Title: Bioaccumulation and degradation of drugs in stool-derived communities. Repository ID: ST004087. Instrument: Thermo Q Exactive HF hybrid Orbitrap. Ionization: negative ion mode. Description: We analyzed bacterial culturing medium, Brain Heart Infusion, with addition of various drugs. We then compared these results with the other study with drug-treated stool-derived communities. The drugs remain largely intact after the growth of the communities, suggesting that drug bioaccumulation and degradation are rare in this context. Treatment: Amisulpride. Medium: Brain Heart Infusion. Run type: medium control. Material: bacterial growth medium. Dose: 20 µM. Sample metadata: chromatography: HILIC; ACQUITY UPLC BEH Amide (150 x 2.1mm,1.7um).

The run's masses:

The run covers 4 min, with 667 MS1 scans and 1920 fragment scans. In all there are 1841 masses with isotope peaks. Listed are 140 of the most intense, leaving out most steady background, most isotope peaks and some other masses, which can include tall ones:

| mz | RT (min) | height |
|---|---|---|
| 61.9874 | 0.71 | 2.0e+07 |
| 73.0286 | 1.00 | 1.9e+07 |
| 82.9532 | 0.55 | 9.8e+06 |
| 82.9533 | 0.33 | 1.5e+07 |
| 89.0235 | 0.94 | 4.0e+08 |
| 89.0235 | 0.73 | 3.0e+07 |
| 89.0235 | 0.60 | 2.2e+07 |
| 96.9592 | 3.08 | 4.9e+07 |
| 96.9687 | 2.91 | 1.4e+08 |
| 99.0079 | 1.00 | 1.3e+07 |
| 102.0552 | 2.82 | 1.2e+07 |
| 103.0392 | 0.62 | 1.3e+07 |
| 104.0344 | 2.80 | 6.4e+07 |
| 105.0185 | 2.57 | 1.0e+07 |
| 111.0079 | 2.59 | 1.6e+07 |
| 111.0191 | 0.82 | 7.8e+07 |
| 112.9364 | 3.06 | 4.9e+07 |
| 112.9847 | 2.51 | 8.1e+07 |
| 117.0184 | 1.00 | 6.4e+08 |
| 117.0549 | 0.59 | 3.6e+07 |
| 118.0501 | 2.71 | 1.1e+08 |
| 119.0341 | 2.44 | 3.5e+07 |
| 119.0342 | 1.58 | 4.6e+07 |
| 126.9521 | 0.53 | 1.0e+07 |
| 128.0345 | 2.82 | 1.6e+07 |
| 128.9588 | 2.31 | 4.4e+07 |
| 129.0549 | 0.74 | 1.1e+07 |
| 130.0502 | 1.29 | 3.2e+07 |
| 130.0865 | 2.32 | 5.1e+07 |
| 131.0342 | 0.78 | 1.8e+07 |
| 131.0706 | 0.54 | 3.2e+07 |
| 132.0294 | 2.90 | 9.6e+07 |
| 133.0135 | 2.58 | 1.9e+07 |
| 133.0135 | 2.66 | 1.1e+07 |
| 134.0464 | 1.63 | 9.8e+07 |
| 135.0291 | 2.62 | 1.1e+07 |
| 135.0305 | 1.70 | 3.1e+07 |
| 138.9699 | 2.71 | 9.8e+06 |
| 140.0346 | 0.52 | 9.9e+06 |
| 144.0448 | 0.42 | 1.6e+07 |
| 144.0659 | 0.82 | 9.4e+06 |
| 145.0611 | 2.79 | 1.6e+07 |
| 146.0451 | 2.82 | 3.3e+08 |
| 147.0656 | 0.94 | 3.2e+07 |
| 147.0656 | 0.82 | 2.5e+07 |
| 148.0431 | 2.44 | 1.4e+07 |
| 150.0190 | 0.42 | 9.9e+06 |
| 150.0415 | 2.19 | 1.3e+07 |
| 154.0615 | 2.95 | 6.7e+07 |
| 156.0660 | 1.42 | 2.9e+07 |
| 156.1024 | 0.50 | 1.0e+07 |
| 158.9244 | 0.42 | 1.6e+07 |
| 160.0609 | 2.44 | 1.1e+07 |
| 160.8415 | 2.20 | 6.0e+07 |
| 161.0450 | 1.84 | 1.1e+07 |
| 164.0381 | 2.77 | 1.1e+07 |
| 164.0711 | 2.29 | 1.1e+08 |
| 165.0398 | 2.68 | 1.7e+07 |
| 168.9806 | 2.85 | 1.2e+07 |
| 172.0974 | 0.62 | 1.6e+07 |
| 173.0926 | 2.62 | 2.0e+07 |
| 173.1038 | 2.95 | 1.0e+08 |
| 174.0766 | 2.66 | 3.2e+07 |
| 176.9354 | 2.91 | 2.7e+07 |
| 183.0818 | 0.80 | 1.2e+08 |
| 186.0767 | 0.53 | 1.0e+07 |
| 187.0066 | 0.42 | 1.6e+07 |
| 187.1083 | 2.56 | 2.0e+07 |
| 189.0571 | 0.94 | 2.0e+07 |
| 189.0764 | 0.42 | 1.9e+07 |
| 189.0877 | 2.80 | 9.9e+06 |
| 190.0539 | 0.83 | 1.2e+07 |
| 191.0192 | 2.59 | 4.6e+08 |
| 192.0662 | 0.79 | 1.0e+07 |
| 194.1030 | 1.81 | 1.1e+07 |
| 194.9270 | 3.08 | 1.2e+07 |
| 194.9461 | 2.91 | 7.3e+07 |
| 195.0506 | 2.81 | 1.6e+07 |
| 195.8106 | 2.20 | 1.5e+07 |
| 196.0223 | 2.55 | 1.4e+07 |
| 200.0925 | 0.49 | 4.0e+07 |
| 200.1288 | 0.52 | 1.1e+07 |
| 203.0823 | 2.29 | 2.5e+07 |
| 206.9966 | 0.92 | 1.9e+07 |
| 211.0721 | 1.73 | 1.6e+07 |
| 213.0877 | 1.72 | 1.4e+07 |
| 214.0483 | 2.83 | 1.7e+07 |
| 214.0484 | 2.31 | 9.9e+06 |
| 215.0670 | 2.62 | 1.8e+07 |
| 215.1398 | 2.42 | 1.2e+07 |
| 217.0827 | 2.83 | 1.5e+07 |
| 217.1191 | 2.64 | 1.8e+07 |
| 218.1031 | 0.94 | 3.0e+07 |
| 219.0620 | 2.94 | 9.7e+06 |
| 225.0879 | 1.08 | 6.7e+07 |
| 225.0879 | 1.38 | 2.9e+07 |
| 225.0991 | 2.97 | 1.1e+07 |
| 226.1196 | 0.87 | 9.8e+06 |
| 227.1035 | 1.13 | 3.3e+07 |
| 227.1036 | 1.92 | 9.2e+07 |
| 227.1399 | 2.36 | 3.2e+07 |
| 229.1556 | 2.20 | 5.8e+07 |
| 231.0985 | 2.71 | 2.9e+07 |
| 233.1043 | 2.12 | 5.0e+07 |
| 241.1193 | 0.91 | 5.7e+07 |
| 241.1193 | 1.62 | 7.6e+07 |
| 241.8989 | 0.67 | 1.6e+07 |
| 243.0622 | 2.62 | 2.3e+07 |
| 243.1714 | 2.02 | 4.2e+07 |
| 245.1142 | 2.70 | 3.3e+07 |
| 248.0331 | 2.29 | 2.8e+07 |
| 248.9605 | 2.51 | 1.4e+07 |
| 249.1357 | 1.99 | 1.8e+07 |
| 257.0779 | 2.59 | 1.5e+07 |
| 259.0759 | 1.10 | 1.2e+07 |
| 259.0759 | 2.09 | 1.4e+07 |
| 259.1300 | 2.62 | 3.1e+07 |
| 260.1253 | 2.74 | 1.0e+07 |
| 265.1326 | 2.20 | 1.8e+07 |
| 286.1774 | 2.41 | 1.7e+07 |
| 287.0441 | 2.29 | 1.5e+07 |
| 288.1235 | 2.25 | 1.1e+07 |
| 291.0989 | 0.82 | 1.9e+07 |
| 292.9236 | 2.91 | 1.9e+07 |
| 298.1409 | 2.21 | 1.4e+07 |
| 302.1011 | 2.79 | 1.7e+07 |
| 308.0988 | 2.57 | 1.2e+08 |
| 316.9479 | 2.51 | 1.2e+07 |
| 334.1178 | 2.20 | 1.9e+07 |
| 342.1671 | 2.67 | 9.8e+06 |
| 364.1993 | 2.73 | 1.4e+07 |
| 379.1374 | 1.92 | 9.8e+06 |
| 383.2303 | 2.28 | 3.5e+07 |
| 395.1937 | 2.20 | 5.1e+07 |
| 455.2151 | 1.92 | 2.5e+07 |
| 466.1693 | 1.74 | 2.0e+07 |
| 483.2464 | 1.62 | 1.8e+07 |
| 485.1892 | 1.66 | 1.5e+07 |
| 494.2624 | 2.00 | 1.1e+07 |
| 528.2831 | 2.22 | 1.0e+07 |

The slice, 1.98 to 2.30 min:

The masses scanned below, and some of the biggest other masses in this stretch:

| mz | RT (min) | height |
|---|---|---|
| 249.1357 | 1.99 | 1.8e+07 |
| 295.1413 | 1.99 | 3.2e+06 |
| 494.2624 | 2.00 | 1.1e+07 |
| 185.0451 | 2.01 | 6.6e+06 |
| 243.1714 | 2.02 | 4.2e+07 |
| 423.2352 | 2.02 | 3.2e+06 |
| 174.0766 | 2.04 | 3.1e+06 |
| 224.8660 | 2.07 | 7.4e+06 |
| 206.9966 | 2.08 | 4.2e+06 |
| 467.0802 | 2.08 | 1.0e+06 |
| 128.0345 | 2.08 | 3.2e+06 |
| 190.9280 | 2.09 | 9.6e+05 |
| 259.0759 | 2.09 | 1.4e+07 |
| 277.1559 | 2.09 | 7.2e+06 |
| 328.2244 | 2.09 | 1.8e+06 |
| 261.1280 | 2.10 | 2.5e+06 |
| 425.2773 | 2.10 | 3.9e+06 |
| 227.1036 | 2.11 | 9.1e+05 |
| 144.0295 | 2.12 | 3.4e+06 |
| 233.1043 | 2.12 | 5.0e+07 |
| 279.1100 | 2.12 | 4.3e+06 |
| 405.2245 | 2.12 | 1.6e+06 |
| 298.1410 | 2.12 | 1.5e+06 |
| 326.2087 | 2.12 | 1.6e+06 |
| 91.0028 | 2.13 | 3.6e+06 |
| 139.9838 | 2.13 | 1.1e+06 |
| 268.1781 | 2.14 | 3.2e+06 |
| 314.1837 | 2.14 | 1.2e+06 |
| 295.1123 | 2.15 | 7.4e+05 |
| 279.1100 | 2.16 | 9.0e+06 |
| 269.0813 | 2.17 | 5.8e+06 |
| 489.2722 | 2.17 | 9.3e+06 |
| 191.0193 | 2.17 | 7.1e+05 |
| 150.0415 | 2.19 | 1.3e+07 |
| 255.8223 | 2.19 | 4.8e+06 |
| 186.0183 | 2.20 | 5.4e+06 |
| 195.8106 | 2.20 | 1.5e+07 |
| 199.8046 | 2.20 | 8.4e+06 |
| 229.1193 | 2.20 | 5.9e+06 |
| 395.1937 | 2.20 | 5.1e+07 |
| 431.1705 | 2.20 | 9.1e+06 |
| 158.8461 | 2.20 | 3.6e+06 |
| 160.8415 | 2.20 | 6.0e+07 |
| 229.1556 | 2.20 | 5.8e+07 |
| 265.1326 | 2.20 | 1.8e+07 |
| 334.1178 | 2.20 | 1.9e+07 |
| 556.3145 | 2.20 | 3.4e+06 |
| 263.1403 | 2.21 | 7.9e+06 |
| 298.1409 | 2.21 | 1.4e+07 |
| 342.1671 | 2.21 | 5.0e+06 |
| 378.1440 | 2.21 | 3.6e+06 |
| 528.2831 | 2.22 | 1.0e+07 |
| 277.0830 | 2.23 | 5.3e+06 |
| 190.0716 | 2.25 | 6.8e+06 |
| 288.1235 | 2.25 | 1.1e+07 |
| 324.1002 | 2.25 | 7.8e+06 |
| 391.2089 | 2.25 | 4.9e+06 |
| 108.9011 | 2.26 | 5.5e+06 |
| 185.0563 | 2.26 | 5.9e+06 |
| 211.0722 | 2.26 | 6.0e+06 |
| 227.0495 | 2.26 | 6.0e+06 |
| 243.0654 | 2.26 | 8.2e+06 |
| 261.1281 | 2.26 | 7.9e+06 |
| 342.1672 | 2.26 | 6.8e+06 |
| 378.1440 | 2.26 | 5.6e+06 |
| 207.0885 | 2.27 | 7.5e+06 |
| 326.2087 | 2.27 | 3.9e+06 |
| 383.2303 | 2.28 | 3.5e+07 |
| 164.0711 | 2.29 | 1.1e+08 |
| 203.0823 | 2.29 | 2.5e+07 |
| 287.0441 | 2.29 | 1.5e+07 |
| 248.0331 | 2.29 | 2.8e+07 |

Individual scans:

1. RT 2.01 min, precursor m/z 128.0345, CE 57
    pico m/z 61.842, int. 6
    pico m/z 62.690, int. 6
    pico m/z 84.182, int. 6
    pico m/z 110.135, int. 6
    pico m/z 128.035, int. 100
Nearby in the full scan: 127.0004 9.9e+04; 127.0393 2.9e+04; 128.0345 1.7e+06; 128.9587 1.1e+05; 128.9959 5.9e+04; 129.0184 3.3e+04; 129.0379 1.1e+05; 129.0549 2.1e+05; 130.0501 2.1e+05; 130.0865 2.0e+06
The ion is C5H6NO3-. A better scan would help confirm this.

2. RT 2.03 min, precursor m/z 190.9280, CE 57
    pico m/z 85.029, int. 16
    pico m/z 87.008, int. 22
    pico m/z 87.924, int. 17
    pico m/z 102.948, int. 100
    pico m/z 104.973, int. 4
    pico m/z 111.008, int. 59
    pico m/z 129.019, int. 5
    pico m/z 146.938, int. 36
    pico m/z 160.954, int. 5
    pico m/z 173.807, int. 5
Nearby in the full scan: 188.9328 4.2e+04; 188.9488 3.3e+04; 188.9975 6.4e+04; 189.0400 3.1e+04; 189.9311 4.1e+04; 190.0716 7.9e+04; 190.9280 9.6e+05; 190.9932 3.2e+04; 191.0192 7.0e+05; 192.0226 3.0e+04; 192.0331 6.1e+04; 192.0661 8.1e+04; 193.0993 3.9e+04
Likely inorganic or metal-containing ion.

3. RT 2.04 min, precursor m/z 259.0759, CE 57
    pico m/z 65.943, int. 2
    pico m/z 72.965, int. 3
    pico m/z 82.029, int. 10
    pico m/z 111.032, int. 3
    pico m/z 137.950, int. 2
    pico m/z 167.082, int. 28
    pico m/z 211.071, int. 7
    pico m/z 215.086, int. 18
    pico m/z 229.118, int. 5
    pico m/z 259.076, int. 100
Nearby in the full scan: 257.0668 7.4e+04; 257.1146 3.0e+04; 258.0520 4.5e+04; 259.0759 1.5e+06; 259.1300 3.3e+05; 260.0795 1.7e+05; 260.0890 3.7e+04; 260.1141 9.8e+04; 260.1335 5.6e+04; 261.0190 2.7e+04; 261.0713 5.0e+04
Likely PyroGlu-Met, CSCCC(NC(=O)C1CCC(=O)N1)C(=O)O or a close isomer (C10H16N2O4S, [M-H]-). Likely class: Carboxylic acids and derivatives.
Peak formulas, by exact mass: 259.076 C10H15N2O4S- precursor; 215.086 C9H15N2O2S- (CO2 lost); 211.071 C9H11N2O4- (CH4S lost); 167.082 C8H11N2O2- (C2H4O2S lost); 82.029 C4H4NO-

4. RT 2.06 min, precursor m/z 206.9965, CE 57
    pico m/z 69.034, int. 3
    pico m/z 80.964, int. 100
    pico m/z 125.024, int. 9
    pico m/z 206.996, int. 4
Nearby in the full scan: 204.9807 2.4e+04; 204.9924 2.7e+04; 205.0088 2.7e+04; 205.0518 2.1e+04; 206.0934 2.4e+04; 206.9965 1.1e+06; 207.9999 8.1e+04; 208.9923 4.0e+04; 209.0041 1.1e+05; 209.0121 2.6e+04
The ion is C6H7O6S-.
Peak formulas, by exact mass: 206.996 C6H7O6S- precursor; 125.024 C6H5O3- (H2O3S lost); 80.964 HO3S-

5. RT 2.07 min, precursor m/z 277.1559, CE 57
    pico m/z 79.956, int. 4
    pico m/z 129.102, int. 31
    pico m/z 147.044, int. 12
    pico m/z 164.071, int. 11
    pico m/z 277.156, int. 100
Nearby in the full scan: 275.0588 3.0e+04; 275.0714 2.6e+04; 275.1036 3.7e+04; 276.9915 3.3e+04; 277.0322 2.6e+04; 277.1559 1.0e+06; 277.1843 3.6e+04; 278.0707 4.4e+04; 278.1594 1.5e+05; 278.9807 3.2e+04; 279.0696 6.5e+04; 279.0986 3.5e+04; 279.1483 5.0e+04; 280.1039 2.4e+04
The ion is C15H21N2O3-. Likely class: Carboxylic acids and derivatives.
Peak formulas, by exact mass: 277.156 C15H21N2O3- precursor; 164.071 C9H10NO2-; 147.044 C9H7O2-; 129.102 C6H13N2O-

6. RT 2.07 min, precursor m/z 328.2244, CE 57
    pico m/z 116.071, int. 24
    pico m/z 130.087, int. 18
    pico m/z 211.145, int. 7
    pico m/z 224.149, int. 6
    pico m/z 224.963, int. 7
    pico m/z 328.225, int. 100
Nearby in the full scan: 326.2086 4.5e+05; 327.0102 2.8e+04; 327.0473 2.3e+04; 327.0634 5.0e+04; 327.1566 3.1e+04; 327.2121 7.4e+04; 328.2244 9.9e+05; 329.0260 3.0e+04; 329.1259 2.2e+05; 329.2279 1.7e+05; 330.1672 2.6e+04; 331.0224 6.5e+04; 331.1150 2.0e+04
C16H30N3O4-; most likely C16H31N3O4 as [M-H]-. No structure assigned. A better scan would help confirm this.
Peak formulas, by exact mass: 328.225 C16H30N3O4- precursor; 211.145 C11H19N2O2-; 130.087 C6H12NO2-; 116.071 C5H10NO2-

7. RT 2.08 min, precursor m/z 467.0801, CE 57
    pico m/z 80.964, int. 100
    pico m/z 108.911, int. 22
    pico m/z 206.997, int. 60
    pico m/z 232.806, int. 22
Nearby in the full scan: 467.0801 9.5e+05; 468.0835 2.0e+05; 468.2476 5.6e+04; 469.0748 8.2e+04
Likely inorganic or metal-containing ion.

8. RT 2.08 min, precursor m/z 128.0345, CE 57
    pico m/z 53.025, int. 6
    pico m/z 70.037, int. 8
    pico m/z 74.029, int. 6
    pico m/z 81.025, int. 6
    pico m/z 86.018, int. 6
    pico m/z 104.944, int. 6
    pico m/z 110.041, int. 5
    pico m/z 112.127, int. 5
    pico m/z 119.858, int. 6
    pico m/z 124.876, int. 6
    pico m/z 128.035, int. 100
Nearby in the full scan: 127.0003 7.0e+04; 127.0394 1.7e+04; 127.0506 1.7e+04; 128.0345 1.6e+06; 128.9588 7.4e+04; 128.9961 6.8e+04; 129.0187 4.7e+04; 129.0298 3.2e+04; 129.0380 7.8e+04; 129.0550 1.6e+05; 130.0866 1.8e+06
Tentative composition C5H6NO3-.

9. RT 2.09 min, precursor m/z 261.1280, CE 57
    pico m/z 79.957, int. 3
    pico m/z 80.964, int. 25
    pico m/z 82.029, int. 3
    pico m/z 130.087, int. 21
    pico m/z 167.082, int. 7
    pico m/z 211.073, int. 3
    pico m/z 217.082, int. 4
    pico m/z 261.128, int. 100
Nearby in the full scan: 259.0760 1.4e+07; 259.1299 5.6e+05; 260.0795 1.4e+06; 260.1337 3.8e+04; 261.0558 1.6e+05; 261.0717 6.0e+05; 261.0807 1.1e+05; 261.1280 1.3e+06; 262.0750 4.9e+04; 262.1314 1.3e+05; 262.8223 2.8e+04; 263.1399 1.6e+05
Tentative composition C11H21N2O3S-.
Peak formulas, by exact mass: 261.128 C11H21N2O3S- precursor; 167.082 C8H11N2O2-; 130.087 C6H12NO2-; 82.029 C4H4NO-; 80.964 HO3S-
Structure candidates for C11H22N2O3S [M-H]-, most likely first: methionylisoleucine, CCC(C)C(NC(=O)C(N)CCSC)C(=O)O: 15%; Met-Leu, CSCCC(N)C(=O)NC(CC(C)C)C(=O)O: 7%; other: 78%

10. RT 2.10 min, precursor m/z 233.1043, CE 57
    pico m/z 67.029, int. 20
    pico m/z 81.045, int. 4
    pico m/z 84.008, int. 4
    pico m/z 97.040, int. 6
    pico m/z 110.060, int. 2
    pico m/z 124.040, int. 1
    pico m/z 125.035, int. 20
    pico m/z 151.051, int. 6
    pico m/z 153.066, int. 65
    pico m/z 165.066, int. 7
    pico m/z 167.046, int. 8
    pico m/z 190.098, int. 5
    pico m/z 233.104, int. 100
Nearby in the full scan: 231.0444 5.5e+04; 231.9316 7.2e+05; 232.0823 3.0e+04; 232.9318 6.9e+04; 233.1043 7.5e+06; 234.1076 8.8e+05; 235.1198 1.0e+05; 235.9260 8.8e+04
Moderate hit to Cyclo(his-pro), C1(Cc2cnc[nH]2)NC(=O)C2CCCN2C1=O; C11H14N4O2 as [M-H]-. The formula is firmer than the structure. Class: Carboxylic acids and derivatives.
Peak formulas, by exact mass: 233.104 C11H13N4O2- precursor; 190.098 C10H12N3O- (HNCO lost); 165.066 C8H9N2O2- (C3H4N2 lost); 153.066 C7H9N2O2- (C4H4N2 lost); 151.051 C7H7N2O2- (C4H6N2 lost); 125.035 C5H5N2O2-; 124.040 C6H6NO2-; 97.040 C4H5N2O-; 84.008 C3H2NO2-; 81.045 C4H5N2-; 67.029 C3H3N2-

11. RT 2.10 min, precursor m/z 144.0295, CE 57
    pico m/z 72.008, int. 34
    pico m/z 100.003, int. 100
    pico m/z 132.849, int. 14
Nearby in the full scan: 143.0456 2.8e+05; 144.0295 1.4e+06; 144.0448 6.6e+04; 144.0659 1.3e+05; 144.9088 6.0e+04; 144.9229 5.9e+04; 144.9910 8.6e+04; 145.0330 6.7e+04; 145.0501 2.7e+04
C5H6NO4-; most likely C5H7NO4 as [M-H]-. No structure assigned.
Peak formulas, by exact mass: 100.003 C3H2NO3- (C2H4O lost); 72.008 C2H2NO2- (C3H4O2 lost)

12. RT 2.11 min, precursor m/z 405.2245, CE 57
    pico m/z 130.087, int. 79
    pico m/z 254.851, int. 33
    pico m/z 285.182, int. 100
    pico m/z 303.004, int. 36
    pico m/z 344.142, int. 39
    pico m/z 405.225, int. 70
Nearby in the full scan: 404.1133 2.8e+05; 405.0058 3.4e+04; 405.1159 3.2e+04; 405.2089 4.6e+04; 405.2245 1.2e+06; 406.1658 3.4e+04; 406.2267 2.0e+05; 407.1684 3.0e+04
C18H33N2O8-; most likely C18H34N2O8 as [M-H]-. No structure assigned. A better scan would help confirm this.
Peak formulas, by exact mass: 405.225 C18H33N2O8- precursor; 285.182 C14H25N2O4-; 130.087 C6H12NO2-

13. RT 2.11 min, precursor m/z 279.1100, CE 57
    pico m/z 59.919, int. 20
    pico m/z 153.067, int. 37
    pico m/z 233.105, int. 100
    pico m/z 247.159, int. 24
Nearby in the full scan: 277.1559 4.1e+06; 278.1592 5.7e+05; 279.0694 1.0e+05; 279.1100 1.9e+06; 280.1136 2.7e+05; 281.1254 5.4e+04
Elutes with scan 10, and the two masses fit one molecule, C11H14N4O2, as [M-H]- there and [M+HCOO]- here. The ion is then C12H15N4O4-.
Peak formulas, by exact mass: 233.105 C11H13N4O2- (CH2O2 lost); 153.067 C7H9N2O2-

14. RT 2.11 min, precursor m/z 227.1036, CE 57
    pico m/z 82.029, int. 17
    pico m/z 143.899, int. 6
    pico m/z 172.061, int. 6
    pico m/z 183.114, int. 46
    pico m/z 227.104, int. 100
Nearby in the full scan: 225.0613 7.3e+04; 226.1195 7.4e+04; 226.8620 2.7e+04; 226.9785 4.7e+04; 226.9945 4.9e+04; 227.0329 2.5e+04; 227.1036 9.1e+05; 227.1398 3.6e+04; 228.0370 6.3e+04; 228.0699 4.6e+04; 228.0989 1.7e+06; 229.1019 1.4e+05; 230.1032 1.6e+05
The ion is C10H15N2O4-. Likely class: Carboxylic acids and derivatives. A better scan would help confirm this.
Peak formulas, by exact mass: 227.104 C10H15N2O4- precursor; 183.114 C9H15N2O2- (CO2 lost); 172.061 C7H10NO4- (C3H5N lost); 82.029 C4H4NO-

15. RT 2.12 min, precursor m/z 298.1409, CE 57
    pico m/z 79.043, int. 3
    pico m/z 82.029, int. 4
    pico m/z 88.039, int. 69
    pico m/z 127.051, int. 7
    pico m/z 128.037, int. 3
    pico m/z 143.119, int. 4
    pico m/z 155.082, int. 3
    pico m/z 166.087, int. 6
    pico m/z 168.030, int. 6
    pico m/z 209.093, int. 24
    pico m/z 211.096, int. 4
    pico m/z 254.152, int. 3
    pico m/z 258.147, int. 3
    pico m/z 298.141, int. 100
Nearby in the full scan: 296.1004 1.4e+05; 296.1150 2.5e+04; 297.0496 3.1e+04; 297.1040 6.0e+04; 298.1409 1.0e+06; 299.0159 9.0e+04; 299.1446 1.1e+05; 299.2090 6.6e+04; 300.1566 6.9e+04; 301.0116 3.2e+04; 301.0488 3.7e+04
The ion is C13H20N3O5-.
Peak formulas, by exact mass: 298.141 C13H20N3O5- precursor; 209.093 C10H13N2O3- (C3H7NO2 lost); 168.030 C7H6NO4-; 166.087 C9H12NO2-; 155.082 C7H11N2O2-; 143.119 C7H15N2O-; 127.051 C5H7N2O2-; 88.039 C3H6NO2-; 82.029 C4H4NO-

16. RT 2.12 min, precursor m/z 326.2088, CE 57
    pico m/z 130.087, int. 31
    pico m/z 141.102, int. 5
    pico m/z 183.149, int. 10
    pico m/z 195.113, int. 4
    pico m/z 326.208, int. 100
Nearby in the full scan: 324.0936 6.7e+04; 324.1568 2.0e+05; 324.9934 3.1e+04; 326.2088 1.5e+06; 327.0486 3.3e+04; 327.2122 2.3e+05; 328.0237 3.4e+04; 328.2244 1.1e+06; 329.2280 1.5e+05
C16H28N3O4-; most likely C16H29N3O4 as [M-H]-. No structure assigned.
Peak formulas, by exact mass: 326.208 C16H28N3O4- precursor; 195.113 C10H15N2O2-; 183.149 C10H19N2O-; 141.102 C7H13N2O-; 130.087 C6H12NO2-
Structure candidates for C16H29N3O4 [M-H]-, most likely first: Diprotin B, CC(C)CC(NC(=O)C1CCCN1C(=O)C(N)C(C)C)C(=O)O: 18%; CCC(C)C(NC(=O)C1CCCN1C(=O)C(N)C(C)C)C(=O)O: 18%; other: 64%

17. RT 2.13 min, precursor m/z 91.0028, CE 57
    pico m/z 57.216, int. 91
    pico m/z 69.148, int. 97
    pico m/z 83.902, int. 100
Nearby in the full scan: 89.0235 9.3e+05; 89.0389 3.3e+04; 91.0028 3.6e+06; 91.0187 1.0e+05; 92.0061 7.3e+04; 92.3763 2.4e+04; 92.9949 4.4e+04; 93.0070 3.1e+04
Likely inorganic or metal-containing ion. A better scan would help confirm this.

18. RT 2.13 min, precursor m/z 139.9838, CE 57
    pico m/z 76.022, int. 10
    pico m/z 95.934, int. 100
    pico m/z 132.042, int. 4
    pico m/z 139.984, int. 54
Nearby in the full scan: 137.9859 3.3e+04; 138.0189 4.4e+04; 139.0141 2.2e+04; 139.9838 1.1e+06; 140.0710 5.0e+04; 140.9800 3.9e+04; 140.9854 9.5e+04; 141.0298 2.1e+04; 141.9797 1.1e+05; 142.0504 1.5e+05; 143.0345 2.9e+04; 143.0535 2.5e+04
Tentative composition C2H6NO2S2-. Likely class: Sulfonyls.
Peak formulas, by exact mass: 139.984 C2H6NO2S2- precursor; 76.022 C2H6NS- (O2S lost)
Structure candidates for C2H7NO2S2 [M-H]-, most likely first: Thiotaurine, NCCS(=O)(O)=S: 48%; other: 52%

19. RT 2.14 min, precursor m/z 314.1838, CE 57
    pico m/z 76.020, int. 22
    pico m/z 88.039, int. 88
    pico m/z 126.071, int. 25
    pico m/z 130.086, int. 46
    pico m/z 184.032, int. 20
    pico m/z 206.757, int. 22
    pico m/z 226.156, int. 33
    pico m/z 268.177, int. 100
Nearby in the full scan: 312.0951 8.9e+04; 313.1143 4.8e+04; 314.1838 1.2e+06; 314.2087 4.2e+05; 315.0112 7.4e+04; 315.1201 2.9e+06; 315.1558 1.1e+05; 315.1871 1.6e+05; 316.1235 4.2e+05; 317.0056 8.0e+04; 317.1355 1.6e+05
Tentative composition C13H24N5O4-. Another ion of the same compound would help confirm this.
Peak formulas, by exact mass: 268.177 C12H22N5O2- (CH2O2 lost); 226.156 C11H20N3O2- (C2H4N2O2 lost); 130.086 C6H12NO2-; 88.039 C3H6NO2-

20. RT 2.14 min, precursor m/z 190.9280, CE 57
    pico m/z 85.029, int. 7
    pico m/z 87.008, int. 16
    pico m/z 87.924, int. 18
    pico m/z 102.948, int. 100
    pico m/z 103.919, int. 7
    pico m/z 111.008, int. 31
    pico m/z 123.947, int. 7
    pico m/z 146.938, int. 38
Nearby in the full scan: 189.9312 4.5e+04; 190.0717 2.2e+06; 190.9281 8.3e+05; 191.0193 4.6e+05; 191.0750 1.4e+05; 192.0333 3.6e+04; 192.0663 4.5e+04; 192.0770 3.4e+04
Likely inorganic or metal-containing ion.

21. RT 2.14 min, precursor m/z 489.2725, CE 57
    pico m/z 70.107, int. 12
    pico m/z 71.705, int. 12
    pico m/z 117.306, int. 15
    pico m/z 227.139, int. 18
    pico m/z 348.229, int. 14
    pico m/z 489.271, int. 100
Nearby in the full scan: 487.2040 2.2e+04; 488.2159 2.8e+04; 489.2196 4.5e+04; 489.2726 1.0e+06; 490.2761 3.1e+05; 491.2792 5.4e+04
Tentative composition C25H37N4O6-. A better scan would help confirm this.

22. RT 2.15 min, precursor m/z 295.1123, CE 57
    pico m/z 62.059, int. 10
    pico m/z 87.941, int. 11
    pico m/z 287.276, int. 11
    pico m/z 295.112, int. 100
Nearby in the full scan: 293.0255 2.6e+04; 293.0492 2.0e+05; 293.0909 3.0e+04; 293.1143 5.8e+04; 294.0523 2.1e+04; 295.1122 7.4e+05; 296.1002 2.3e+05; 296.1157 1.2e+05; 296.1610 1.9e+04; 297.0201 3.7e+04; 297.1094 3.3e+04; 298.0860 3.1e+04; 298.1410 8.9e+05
Tentative composition C14H19N2O3S-. A better scan would help confirm this.

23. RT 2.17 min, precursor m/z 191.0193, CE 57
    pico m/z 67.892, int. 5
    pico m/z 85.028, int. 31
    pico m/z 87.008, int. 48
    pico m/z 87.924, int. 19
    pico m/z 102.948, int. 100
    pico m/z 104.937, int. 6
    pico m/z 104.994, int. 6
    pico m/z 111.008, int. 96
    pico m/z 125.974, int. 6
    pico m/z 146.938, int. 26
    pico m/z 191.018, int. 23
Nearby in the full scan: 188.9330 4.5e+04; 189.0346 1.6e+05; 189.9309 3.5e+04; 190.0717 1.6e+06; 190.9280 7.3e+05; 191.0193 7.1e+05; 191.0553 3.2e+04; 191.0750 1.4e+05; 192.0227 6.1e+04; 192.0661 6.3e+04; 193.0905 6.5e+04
[M-H]- of C6H8O7, probably Citric acid, O=C(O)CC(O)(CC(=O)O)C(=O)O. Likely class: Carboxylic acids and derivatives. The spectrum may be mixed.
Peak formulas, by exact mass: 191.018 C6H7O7- precursor; 111.008 C5H3O3- (CH4O4 lost); 87.008 C3H3O3-; 85.028 C4H5O2-
Structure candidates for C6H8O7 [M-H]-, most likely first: Citric acid, O=C(O)CC(O)(CC(=O)O)C(=O)O: 87%; other: 13%

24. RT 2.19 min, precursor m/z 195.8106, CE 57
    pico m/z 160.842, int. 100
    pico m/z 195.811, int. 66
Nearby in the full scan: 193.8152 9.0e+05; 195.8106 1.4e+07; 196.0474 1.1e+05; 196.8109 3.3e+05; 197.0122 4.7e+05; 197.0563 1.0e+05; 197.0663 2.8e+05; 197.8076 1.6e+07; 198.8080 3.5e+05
Likely inorganic or metal-containing ion. A better scan would help confirm this.

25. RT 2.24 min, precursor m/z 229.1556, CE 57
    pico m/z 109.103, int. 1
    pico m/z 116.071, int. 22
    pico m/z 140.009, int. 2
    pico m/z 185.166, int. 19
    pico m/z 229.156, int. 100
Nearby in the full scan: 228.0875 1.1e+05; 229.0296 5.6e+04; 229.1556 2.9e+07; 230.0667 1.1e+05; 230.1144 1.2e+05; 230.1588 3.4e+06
C11H21N2O3-; most likely C11H22N2O3 as [M-H]-. No structure assigned. Likely class: Carboxylic acids and derivatives.
Peak formulas, by exact mass: 229.156 C11H21N2O3- precursor; 185.166 C10H21N2O- (CO2 lost); 116.071 C5H10NO2-

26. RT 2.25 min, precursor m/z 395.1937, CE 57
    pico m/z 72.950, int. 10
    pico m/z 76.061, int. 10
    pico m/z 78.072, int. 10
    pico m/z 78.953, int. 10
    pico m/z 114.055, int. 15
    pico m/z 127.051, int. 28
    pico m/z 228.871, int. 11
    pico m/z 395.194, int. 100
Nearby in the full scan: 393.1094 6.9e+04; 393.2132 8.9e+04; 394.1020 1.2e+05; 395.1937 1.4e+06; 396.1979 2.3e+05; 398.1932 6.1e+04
The ion is C18H27N4O6-. A better scan would help confirm this.

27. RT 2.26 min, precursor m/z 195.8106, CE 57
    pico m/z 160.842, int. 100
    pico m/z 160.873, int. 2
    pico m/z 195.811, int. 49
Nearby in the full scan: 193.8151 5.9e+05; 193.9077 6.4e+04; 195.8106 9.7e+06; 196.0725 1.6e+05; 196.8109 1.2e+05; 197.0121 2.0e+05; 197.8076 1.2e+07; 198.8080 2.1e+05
Likely inorganic or metal-containing ion. A better scan would help confirm this.

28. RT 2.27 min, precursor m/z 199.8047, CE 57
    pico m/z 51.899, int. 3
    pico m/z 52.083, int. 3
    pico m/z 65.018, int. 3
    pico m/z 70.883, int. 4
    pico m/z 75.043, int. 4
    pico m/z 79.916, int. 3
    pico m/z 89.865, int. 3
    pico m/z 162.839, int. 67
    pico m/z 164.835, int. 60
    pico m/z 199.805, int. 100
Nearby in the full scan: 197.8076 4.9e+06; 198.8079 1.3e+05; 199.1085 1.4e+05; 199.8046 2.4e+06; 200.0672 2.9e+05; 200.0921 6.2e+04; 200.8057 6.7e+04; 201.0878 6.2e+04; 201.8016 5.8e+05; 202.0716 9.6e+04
Likely inorganic or metal-containing ion.

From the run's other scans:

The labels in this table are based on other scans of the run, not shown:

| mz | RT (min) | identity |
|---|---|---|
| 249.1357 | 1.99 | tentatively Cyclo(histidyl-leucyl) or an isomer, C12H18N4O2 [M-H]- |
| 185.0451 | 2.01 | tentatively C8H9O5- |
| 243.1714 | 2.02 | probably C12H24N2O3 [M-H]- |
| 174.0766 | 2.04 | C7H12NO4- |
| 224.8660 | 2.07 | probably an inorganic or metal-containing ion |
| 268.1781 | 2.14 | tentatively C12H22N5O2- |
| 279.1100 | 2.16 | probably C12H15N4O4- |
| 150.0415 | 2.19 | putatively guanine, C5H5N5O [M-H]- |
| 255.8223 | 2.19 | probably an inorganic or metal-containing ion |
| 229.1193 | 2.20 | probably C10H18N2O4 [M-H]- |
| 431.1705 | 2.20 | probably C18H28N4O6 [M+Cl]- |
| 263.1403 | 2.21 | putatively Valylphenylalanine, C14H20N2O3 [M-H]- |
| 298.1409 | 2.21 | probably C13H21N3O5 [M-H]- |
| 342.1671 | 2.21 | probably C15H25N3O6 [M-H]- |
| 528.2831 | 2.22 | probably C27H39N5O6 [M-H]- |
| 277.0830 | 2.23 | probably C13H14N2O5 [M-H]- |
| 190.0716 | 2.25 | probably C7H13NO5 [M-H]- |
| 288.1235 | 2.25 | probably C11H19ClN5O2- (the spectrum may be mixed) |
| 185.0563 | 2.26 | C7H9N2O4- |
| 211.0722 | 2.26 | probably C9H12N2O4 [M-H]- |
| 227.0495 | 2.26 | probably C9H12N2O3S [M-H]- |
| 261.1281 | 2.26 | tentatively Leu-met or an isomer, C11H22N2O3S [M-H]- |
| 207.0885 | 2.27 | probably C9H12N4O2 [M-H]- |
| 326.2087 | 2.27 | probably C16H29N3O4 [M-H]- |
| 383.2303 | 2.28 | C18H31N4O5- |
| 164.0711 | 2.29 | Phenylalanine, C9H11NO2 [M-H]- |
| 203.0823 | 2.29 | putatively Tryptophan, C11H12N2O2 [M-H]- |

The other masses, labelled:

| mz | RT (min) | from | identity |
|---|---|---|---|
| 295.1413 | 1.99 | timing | probably [M+HCOO]- of the molecule that gives 249.1357 (tentatively Cyclo(histidyl-leucyl) or an isomer) |
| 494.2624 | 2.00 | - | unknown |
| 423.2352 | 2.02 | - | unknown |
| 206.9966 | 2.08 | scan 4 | C6H7O6S- |
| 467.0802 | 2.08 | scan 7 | probably an inorganic or metal-containing ion |
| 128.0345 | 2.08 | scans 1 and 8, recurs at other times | probably C5H6NO3- (perhaps background, or a peak's tail) |
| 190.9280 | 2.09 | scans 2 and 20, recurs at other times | probably an inorganic or metal-containing ion (perhaps background, or a peak's tail) |
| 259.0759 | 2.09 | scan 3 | likely PyroGlu-Met or an isomer, C10H16N2O4S [M-H]- |
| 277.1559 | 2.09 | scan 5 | C15H21N2O3- |
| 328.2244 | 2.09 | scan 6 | probably C16H31N3O4 [M-H]- |
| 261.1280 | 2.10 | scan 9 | tentatively C11H21N2O3S- |
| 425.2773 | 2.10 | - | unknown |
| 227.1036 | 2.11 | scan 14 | probably C10H15N2O4- |
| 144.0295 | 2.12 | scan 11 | probably C5H7NO4 [M-H]- |
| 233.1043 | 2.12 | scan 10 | tentatively Cyclo(his-pro) or an isomer, C11H14N4O2 [M-H]- |
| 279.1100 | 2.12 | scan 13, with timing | probably [M+HCOO]- of the molecule that gives 233.1043 (tentatively Cyclo(his-pro) or an isomer) |
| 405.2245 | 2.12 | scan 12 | probably C18H34N2O8 [M-H]- |
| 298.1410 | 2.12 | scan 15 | C13H20N3O5- |
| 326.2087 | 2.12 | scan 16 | probably C16H29N3O4 [M-H]- |
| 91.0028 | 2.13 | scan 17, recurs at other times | probably an inorganic or metal-containing ion (perhaps background, or a peak's tail) |
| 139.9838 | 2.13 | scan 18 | tentatively C2H6NO2S2- |
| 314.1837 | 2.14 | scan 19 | tentatively C13H24N5O4- |
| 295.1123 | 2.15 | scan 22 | tentatively C14H19N2O3S- |
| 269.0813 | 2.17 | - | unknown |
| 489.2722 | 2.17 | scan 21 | tentatively C25H37N4O6- |
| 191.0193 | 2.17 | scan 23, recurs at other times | likely Citric acid, C6H8O7 [M-H]- (the spectrum may be mixed) (perhaps background, or a peak's tail) |
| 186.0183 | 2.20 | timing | probably [M+Cl]- of the molecule that gives 150.0415 (putatively guanine) |
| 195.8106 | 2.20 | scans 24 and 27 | probably an inorganic or metal-containing ion |
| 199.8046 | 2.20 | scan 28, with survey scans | probably an isotope peak of 197.8076 |
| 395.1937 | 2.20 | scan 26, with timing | probably [M-H]- of the molecule that gives 431.1705 (C18H28N4O6) |
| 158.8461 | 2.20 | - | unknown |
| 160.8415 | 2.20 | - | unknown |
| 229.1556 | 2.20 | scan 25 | probably C11H22N2O3 [M-H]- |
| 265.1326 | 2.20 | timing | probably [M+Cl]- of the molecule that gives 229.1556 (C11H22N2O3) |
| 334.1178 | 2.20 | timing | probably [M+Cl]- of the molecule that gives 298.1409 (C13H21N3O5) |
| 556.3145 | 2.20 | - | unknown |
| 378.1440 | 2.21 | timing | probably [M+Cl]- of the molecule that gives 342.1671 (C15H25N3O6) |
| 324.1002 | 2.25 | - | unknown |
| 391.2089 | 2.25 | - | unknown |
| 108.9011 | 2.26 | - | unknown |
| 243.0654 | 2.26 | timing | probably [M+Cl]- of the molecule that gives 207.0885 (C9H12N4O2) |
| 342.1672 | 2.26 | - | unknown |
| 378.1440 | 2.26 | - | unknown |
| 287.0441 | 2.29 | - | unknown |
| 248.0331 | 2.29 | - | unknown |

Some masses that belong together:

- At 1.99 min, 2 masses probably come from one molecule, tentatively Cyclo(histidyl-leucyl) or an isomer (C12H18N4O2): 249.1357 [M-H]- and 295.1413 [M+HCOO]-.
- At 2.12 min, 2 masses probably come from one molecule, tentatively Cyclo(his-pro) or an isomer (C11H14N4O2): 233.1043 [M-H]- and 279.1100 [M+HCOO]-.
- At 2.19 min, 2 masses probably come from one molecule, putatively guanine (C5H5N5O): 150.0415 [M-H]- and 186.0183 [M+Cl]-.
- At 2.20 min, 2 masses probably come from one molecule, C18H28N4O6: 431.1705 [M+Cl]- and 395.1937 [M-H]-.
- At 2.20 min, 2 masses probably come from one molecule, C11H22N2O3: 229.1556 [M-H]- and 265.1326 [M+Cl]-.
- At 2.21 min, 2 masses probably come from one molecule, C13H21N3O5: 298.1409 [M-H]- and 334.1178 [M+Cl]-.
- At 2.21 min, 2 masses probably come from one molecule, C15H25N3O6: 342.1671 [M-H]- and 378.1440 [M+Cl]-.
- At 2.27 min, 2 masses probably come from one molecule, C9H12N4O2: 207.0885 [M-H]- and 243.0654 [M+Cl]-.